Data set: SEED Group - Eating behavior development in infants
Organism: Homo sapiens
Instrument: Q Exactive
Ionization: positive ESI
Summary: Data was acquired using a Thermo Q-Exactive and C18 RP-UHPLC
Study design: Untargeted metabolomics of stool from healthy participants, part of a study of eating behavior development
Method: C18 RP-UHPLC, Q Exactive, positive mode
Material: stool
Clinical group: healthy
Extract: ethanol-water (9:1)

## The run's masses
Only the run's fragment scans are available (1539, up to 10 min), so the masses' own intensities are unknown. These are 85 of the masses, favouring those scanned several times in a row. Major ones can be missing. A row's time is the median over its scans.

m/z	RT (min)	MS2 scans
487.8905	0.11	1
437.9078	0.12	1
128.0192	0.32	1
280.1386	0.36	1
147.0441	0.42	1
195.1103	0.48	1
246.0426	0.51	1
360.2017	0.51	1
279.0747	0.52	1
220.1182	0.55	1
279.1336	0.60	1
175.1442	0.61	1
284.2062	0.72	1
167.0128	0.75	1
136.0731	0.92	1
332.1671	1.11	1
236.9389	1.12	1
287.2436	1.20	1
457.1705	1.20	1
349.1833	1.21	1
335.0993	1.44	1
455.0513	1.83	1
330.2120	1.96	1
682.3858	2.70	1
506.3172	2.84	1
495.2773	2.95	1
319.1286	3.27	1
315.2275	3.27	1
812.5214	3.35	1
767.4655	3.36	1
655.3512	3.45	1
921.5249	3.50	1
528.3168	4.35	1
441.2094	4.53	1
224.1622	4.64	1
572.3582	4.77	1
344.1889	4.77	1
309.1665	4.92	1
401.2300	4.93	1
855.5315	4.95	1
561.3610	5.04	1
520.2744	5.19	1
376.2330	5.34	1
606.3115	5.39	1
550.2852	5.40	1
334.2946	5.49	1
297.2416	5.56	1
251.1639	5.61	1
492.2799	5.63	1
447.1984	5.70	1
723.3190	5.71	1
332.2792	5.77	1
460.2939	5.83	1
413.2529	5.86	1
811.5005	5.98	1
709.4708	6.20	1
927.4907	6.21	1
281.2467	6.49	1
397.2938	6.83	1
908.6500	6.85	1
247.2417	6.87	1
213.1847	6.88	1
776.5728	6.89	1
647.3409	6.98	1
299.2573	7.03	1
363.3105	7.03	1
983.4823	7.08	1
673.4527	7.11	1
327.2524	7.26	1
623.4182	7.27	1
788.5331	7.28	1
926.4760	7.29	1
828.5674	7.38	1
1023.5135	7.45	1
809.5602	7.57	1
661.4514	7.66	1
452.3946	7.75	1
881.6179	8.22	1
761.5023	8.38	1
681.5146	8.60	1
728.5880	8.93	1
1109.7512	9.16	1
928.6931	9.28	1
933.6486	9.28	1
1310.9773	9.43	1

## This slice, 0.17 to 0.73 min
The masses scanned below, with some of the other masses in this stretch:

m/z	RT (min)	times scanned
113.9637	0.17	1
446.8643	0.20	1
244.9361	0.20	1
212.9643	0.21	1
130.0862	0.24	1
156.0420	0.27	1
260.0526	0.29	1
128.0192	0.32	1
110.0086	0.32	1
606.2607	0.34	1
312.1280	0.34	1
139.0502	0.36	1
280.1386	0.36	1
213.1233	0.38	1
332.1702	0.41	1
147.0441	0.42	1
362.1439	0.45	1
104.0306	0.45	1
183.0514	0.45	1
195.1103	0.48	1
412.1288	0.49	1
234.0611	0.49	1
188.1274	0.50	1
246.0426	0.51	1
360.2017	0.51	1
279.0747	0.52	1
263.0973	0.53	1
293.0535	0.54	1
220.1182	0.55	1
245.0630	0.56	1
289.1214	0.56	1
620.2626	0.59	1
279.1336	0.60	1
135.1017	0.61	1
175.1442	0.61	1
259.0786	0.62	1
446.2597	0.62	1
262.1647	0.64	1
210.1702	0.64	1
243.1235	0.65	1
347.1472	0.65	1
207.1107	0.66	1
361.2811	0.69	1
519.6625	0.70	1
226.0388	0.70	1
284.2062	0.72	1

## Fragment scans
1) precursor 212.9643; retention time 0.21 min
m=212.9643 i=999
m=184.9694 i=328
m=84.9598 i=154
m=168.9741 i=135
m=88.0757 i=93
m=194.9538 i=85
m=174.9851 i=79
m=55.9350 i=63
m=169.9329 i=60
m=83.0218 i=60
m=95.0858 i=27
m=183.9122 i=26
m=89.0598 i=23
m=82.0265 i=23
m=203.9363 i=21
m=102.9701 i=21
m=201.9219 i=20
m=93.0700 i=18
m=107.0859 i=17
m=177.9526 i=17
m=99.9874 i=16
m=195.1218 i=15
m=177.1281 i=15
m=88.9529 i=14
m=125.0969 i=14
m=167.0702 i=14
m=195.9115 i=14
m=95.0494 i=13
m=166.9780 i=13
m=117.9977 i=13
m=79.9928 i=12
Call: Likely inorganic or metal-containing ion.

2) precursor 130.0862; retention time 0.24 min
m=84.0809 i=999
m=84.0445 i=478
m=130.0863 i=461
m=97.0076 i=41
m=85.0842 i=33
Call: [M+H]+ of C6H11NO2; best candidate, uncertain: Pipecolic acid, O=C(O)C1CCCCN1. Class: Carboxylic acids and derivatives.
Annotated peaks:
84.0445 C4H6NO+ (C2H6O lost)
84.0809 C5H10N+ (CH2O2 lost)
130.0863 C6H12NO2+ (precursor)
Chance of each structure for C6H11NO2 [M+H]+:
0.70 Pipecolic acid, O=C(O)C1CCCCN1
0.30 something else

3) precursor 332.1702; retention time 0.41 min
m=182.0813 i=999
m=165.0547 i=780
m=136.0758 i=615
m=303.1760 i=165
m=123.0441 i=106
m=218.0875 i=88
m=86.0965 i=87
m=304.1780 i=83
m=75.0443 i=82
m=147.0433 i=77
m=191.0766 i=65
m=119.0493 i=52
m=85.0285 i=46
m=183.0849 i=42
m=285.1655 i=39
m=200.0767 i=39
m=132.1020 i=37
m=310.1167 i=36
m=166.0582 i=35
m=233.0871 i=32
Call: Ion formula probably C15H26NO7+.
Annotated peaks:
75.0443 C3H7O2+
85.0285 C4H5O2+
86.0965 C5H12N+
119.0493 C8H7O+
123.0441 C7H7O2+
136.0758 C8H10NO+ (C7H16O6 lost)
147.0433 C9H7O2+
165.0547 C9H9O3+
182.0813 C9H12NO3+ (C6H14O4 lost)

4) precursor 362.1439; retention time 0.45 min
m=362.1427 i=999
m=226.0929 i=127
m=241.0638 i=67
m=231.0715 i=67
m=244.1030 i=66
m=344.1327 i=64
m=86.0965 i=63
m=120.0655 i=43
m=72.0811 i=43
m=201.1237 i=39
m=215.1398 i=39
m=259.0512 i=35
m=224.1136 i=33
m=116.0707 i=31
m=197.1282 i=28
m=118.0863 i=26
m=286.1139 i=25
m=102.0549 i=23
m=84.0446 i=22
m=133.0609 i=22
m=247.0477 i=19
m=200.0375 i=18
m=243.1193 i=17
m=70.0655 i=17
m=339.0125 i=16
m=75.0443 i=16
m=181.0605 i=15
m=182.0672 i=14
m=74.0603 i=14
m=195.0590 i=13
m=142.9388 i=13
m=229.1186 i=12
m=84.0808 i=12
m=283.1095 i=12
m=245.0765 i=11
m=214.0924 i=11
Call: Losses from the precursor: H2O to 344.1327. Fragments with one fitting formula: 120.0655 C4H10NO3+, 118.0863 C5H12NO2+, 116.0707 C5H10NO2+, 102.0549 C4H8NO2+, 86.0965 C5H12N+, 84.0808 C5H10N+, 84.0446 C4H6NO+, 75.0443 C3H7O2+, 74.0603 C3H8NO+, 72.0811 C4H10N+, 70.0655 C4H8N+. Commonly read as 86.0965 (leucine or isoleucine immonium), 84.0446 (glutamate or glutamine fragment), though other structures fit. No formula scored well. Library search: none.

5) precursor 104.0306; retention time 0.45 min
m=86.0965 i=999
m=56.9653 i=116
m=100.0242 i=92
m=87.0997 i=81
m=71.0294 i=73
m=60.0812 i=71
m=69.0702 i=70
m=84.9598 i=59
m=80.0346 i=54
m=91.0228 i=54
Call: No formula scored well. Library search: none.

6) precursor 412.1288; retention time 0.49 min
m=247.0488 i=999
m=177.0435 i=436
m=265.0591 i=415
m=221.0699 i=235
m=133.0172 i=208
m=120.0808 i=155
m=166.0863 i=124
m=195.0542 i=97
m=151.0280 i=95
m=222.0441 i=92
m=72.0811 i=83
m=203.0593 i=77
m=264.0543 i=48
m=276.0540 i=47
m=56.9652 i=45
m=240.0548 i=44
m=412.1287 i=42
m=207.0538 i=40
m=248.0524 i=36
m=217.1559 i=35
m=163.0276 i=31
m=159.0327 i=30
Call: Fragments with one fitting formula: 120.0808 C8H10N+, 72.0811 C4H10N+. Commonly read as 120.0808 (phenylalanine immonium), though other structures fit. Ranked ion formulas (unconfirmed): C20H24NNaO5P+, score 0.31. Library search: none.

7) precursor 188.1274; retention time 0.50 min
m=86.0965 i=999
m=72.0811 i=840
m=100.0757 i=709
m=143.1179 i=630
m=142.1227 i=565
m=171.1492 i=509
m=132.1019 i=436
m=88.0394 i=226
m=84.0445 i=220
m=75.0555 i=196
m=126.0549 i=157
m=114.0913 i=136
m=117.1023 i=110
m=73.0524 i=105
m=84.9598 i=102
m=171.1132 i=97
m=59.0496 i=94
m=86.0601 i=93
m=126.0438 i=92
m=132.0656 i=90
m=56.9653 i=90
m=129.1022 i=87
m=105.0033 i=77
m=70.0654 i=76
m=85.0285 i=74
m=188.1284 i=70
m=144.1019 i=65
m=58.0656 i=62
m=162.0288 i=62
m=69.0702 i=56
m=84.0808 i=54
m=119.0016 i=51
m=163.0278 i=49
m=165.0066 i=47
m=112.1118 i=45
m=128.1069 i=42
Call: Ion formula probably C9H18NO3+.
Annotated peaks:
58.0656 C3H8N+ (C6H10O3 lost)
59.0496 C3H7O+ (C6H11NO2 lost)
69.0702 C5H9+ (C4H9NO3 lost)
70.0654 C4H8N+ (C5H10O3 lost)
72.0811 C4H10N+ (C5H8O3 lost)
84.0445 C4H6NO+ (C5H12O2 lost)
84.0808 C5H10N+ (C4H8O3 lost)
85.0285 C4H5O2+ (C5H13NO lost)
86.0601 C4H8NO+ (C5H10O2 lost)
86.0965 C5H12N+ (C4H6O3 lost)
88.0394 C3H6NO2+ (C6H12O lost)
100.0757 C5H10NO+ (C4H8O2 lost)
112.1118 C7H14N+ (C2H4O3 lost)
114.0913 C6H12NO+ (C3H6O2 lost)
126.0549 C6H8NO2+
128.1069 C7H14NO+ (C2H4O2 lost)
132.0656 C5H10NO3+ (C4H8 lost)
132.1019 C6H14NO2+ (C3H4O lost)
142.1227 C8H16NO+ (CH2O2 lost)
144.1019 C7H14NO2+ (C2H4O lost)
188.1284 C9H18NO3+ (precursor)

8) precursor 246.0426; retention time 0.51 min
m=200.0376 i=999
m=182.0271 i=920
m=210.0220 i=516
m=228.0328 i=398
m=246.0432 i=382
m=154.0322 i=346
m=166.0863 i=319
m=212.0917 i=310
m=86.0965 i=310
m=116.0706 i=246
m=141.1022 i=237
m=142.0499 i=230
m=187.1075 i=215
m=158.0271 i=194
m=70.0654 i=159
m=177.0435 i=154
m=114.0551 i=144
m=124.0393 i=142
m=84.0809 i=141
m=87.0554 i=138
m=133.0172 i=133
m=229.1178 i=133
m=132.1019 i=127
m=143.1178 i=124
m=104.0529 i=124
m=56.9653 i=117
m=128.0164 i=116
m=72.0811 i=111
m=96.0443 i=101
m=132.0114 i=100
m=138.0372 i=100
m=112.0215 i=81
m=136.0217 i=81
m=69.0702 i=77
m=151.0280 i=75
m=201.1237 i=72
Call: Ion C9H12NO5S+, likely [M+H]+ of C9H11NO5S; structure open.
Annotated peaks:
69.0702 C5H9+ (C4H3NO5S lost)
70.0654 C4H8N+ (C5H4O5S lost)
84.0809 C5H10N+ (C4H2O5S lost)
96.0443 C5H6NO+ (C4H6O4S lost)
112.0215 C5H6NS+ (C4H6O5 lost)
114.0551 C5H8NO2+ (C4H4O3S lost)
116.0706 C5H10NO2+ (C4H2O3S lost)
124.0393 C6H6NO2+ (C3H6O3S lost)
128.0164 C5H6NOS+ (C4H6O4 lost)
132.0114 C4H6NO2S+ (C5H6O3 lost)
136.0217 C7H6NS+ (C2H6O5 lost)
138.0372 C7H8NS+ (C2H4O5 lost)
142.0499 C6H8NO3+ (C3H4O2S lost)
154.0322 C7H8NOS+ (C2H4O4 lost)
158.0271 C6H8NO2S+ (C3H4O3 lost)
166.0863 C9H12NO2+ (SO3 lost)
182.0271 C8H8NO2S+ (CH2O2 + H2O lost)
200.0376 C8H10NO3S+ (CH2O2 lost)
210.0220 C9H8NO3S+ (2 H2O lost)
228.0328 C9H10NO4S+ (H2O lost)
246.0432 C9H12NO5S+ (precursor)

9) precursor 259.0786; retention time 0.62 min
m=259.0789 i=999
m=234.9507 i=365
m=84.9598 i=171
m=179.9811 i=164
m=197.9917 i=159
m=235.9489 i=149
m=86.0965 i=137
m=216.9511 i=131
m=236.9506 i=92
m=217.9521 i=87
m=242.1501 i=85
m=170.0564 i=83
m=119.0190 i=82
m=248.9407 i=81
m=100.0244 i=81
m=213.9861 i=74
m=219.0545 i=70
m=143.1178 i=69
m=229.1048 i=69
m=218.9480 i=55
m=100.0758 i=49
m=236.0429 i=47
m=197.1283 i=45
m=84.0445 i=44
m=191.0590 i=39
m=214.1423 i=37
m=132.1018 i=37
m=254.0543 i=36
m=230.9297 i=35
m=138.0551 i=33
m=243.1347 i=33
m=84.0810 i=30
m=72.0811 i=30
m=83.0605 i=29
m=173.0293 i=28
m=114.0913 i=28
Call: Fragments with one fitting formula: 170.0564 C6H8N3O3+, 138.0551 C7H8NO2+, 100.0758 C5H10NO+, 84.0810 C5H10N+, 84.0445 C4H6NO+, 83.0605 C4H7N2+, 72.0811 C4H10N+. No formula scored well. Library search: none.

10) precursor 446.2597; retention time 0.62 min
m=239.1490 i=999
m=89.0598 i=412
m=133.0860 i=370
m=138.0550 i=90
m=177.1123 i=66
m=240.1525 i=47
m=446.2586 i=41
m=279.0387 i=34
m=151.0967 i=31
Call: Fragments with one fitting formula: 138.0550 C7H8NO2+, 89.0598 C4H9O2+. Commonly read as 89.0598 (polyethylene glycol unit), though other structures fit. Ranked ion formulas (unconfirmed): C18H40NO11+, score 0.43. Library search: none.

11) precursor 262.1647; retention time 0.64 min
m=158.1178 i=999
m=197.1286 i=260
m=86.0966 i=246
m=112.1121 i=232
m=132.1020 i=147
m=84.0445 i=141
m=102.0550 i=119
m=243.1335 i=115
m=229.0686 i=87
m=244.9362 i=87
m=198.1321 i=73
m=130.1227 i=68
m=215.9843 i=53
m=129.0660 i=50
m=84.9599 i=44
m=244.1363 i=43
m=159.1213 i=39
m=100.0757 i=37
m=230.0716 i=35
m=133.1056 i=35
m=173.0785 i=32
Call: Ion C12H24NO5+, likely [M+H]+ of C12H23NO5; structure open. Class: Carboxylic acids and derivatives.
Annotated peaks:
84.0445 C4H6NO+ (C8H18O4 lost)
86.0966 C5H12N+ (C7H12O5 lost)
102.0550 C4H8NO2+ (C8H16O3 lost)
112.1121 C7H14N+ (C5H10O5 lost)
130.1227 C7H16NO+ (C5H8O4 lost)
132.1020 C6H14NO2+ (C6H10O3 lost)
158.1178 C8H16NO2+ (C4H8O3 lost)

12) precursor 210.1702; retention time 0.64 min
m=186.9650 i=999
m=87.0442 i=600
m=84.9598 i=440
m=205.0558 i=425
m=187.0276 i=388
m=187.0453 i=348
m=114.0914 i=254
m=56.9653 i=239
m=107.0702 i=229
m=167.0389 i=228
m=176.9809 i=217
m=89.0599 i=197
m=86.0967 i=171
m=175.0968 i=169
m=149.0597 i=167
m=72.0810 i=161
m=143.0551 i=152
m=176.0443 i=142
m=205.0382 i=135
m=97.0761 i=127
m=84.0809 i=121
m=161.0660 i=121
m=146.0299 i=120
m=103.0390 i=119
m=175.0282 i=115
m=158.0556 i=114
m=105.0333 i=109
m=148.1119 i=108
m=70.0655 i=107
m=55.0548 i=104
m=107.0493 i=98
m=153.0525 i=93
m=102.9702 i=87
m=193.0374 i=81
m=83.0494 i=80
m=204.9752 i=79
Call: Ion formula probably C9H24NO4+. Another ion of the same compound would help confirm this. Much of the strong signal is not assigned to this ion.

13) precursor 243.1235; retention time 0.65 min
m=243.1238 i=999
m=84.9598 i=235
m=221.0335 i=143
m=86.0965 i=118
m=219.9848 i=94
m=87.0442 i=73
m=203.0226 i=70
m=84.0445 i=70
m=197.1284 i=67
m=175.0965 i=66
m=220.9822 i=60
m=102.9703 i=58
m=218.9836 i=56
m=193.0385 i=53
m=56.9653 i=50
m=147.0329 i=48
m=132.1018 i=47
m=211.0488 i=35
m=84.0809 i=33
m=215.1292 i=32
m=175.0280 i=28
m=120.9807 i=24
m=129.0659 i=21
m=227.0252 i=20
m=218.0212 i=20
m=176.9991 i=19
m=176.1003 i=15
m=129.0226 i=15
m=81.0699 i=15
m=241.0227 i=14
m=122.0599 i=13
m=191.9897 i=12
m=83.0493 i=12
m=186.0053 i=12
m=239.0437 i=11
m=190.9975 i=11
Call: Losses from the precursor: CO to 215.1292. Fragments with one fitting formula: 132.1018 C6H14NO2+, 122.0599 C7H8NO+, 87.0442 C4H7O2+, 86.0965 C5H12N+, 84.0809 C5H10N+, 84.0445 C4H6NO+, 83.0493 C5H7O+, 81.0699 C6H9+. Commonly read as 86.0965 (leucine or isoleucine immonium), 84.0445 (glutamate or glutamine fragment), though other structures fit. No formula scored well. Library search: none.

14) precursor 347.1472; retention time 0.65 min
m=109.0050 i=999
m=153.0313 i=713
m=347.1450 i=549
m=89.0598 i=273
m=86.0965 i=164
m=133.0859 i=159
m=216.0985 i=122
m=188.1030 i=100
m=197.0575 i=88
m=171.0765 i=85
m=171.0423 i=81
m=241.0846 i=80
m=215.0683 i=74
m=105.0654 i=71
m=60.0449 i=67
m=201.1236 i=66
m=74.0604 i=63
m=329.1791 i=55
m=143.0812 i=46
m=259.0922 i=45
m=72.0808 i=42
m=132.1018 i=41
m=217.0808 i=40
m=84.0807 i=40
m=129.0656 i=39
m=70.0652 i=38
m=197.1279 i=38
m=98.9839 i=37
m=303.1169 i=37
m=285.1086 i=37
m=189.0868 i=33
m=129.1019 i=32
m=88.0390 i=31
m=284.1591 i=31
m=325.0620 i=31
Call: Fragments with one fitting formula: 171.0765 C7H11N2O3+, 105.0654 C3H9N2O2+, 89.0598 C4H9O2+, 86.0965 C5H12N+, 74.0604 C3H8NO+, 60.0449 C2H6NO+. Commonly read as 89.0598 (polyethylene glycol unit), 86.0965 (leucine or isoleucine immonium), though other structures fit. No formula scored well. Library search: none.

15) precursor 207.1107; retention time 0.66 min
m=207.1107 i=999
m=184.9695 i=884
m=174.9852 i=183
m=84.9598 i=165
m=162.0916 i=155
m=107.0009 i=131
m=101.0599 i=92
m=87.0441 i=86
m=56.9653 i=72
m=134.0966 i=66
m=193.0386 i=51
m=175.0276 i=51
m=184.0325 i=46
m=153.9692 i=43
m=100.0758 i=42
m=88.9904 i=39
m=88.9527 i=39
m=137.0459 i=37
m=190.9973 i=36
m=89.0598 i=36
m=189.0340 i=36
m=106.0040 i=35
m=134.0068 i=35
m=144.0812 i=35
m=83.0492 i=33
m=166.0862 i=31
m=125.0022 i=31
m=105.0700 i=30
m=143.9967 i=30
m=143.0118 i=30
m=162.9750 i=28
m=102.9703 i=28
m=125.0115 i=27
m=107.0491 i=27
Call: Ion formula probably C9H16N2NaO2+. Another ion of the same compound would help confirm this. Much of the strong signal is not assigned to this ion.

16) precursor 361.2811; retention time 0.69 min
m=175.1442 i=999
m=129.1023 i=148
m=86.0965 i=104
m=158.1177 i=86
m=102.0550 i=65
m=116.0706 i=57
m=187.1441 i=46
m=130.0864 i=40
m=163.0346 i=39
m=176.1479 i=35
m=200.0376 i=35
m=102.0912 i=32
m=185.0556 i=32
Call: Fragments with one fitting formula: 158.1177 C8H16NO2+, 129.1023 C6H13N2O+, 116.0706 C5H10NO2+, 102.0550 C4H8NO2+, 86.0965 C5H12N+. Ranked ion formulas (unconfirmed): C17H37N4O4+, score 0.26. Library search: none.

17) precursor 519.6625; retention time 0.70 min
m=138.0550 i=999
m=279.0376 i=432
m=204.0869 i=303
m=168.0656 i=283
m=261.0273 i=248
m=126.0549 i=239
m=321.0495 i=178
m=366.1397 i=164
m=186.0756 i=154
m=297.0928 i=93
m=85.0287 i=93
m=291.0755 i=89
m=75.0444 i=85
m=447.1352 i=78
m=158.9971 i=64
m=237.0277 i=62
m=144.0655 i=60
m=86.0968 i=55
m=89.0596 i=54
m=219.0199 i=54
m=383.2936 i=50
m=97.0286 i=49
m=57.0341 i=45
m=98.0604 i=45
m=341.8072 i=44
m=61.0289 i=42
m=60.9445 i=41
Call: Fragments with one fitting formula: 168.0656 C8H10NO3+, 144.0655 C6H10NO3+, 138.0550 C7H8NO2+, 126.0549 C6H8NO2+, 89.0596 C4H9O2+, 86.0968 C5H12N+, 85.0287 C4H5O2+, 75.0444 C3H7O2+. No formula scored well. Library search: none.

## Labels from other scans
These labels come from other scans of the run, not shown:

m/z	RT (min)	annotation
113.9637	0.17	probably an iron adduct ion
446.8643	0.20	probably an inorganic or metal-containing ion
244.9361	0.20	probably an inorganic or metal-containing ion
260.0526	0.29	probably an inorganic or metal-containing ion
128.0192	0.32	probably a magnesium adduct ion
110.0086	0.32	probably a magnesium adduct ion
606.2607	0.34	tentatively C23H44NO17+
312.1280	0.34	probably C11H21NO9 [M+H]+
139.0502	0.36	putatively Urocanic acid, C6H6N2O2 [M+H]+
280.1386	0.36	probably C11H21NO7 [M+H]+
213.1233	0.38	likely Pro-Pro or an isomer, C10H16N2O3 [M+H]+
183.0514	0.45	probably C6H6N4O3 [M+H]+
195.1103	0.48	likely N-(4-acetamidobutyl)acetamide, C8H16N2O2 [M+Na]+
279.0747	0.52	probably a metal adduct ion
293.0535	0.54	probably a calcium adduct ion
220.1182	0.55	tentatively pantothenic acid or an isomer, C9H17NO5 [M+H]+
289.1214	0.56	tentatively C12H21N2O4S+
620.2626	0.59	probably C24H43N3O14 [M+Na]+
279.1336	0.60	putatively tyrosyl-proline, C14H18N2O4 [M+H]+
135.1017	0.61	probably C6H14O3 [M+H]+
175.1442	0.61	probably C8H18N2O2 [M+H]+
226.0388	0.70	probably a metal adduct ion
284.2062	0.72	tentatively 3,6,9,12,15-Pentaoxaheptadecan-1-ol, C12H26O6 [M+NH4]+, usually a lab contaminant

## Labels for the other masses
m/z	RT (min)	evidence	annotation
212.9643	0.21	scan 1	probably an inorganic or metal-containing ion
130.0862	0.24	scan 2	tentatively Pipecolic acid, C6H11NO2 [M+H]+
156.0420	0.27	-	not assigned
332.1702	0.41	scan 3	tentatively C15H26NO7+
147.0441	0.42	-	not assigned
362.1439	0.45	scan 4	not assigned
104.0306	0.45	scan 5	not assigned
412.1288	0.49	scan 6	not assigned
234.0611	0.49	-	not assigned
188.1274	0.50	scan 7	tentatively C9H18NO3+
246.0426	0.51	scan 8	probably C9H11NO5S [M+H]+
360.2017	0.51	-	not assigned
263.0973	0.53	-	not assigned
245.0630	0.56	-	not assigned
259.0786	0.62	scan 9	not assigned
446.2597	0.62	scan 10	not assigned
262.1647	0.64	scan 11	probably C12H23NO5 [M+H]+
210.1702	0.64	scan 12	tentatively C9H24NO4+ (the spectrum may be mixed)
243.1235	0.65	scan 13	not assigned
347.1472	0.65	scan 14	not assigned
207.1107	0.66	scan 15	tentatively C9H16N2NaO2+ (the spectrum may be mixed)
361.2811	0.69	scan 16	not assigned
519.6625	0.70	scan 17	not assigned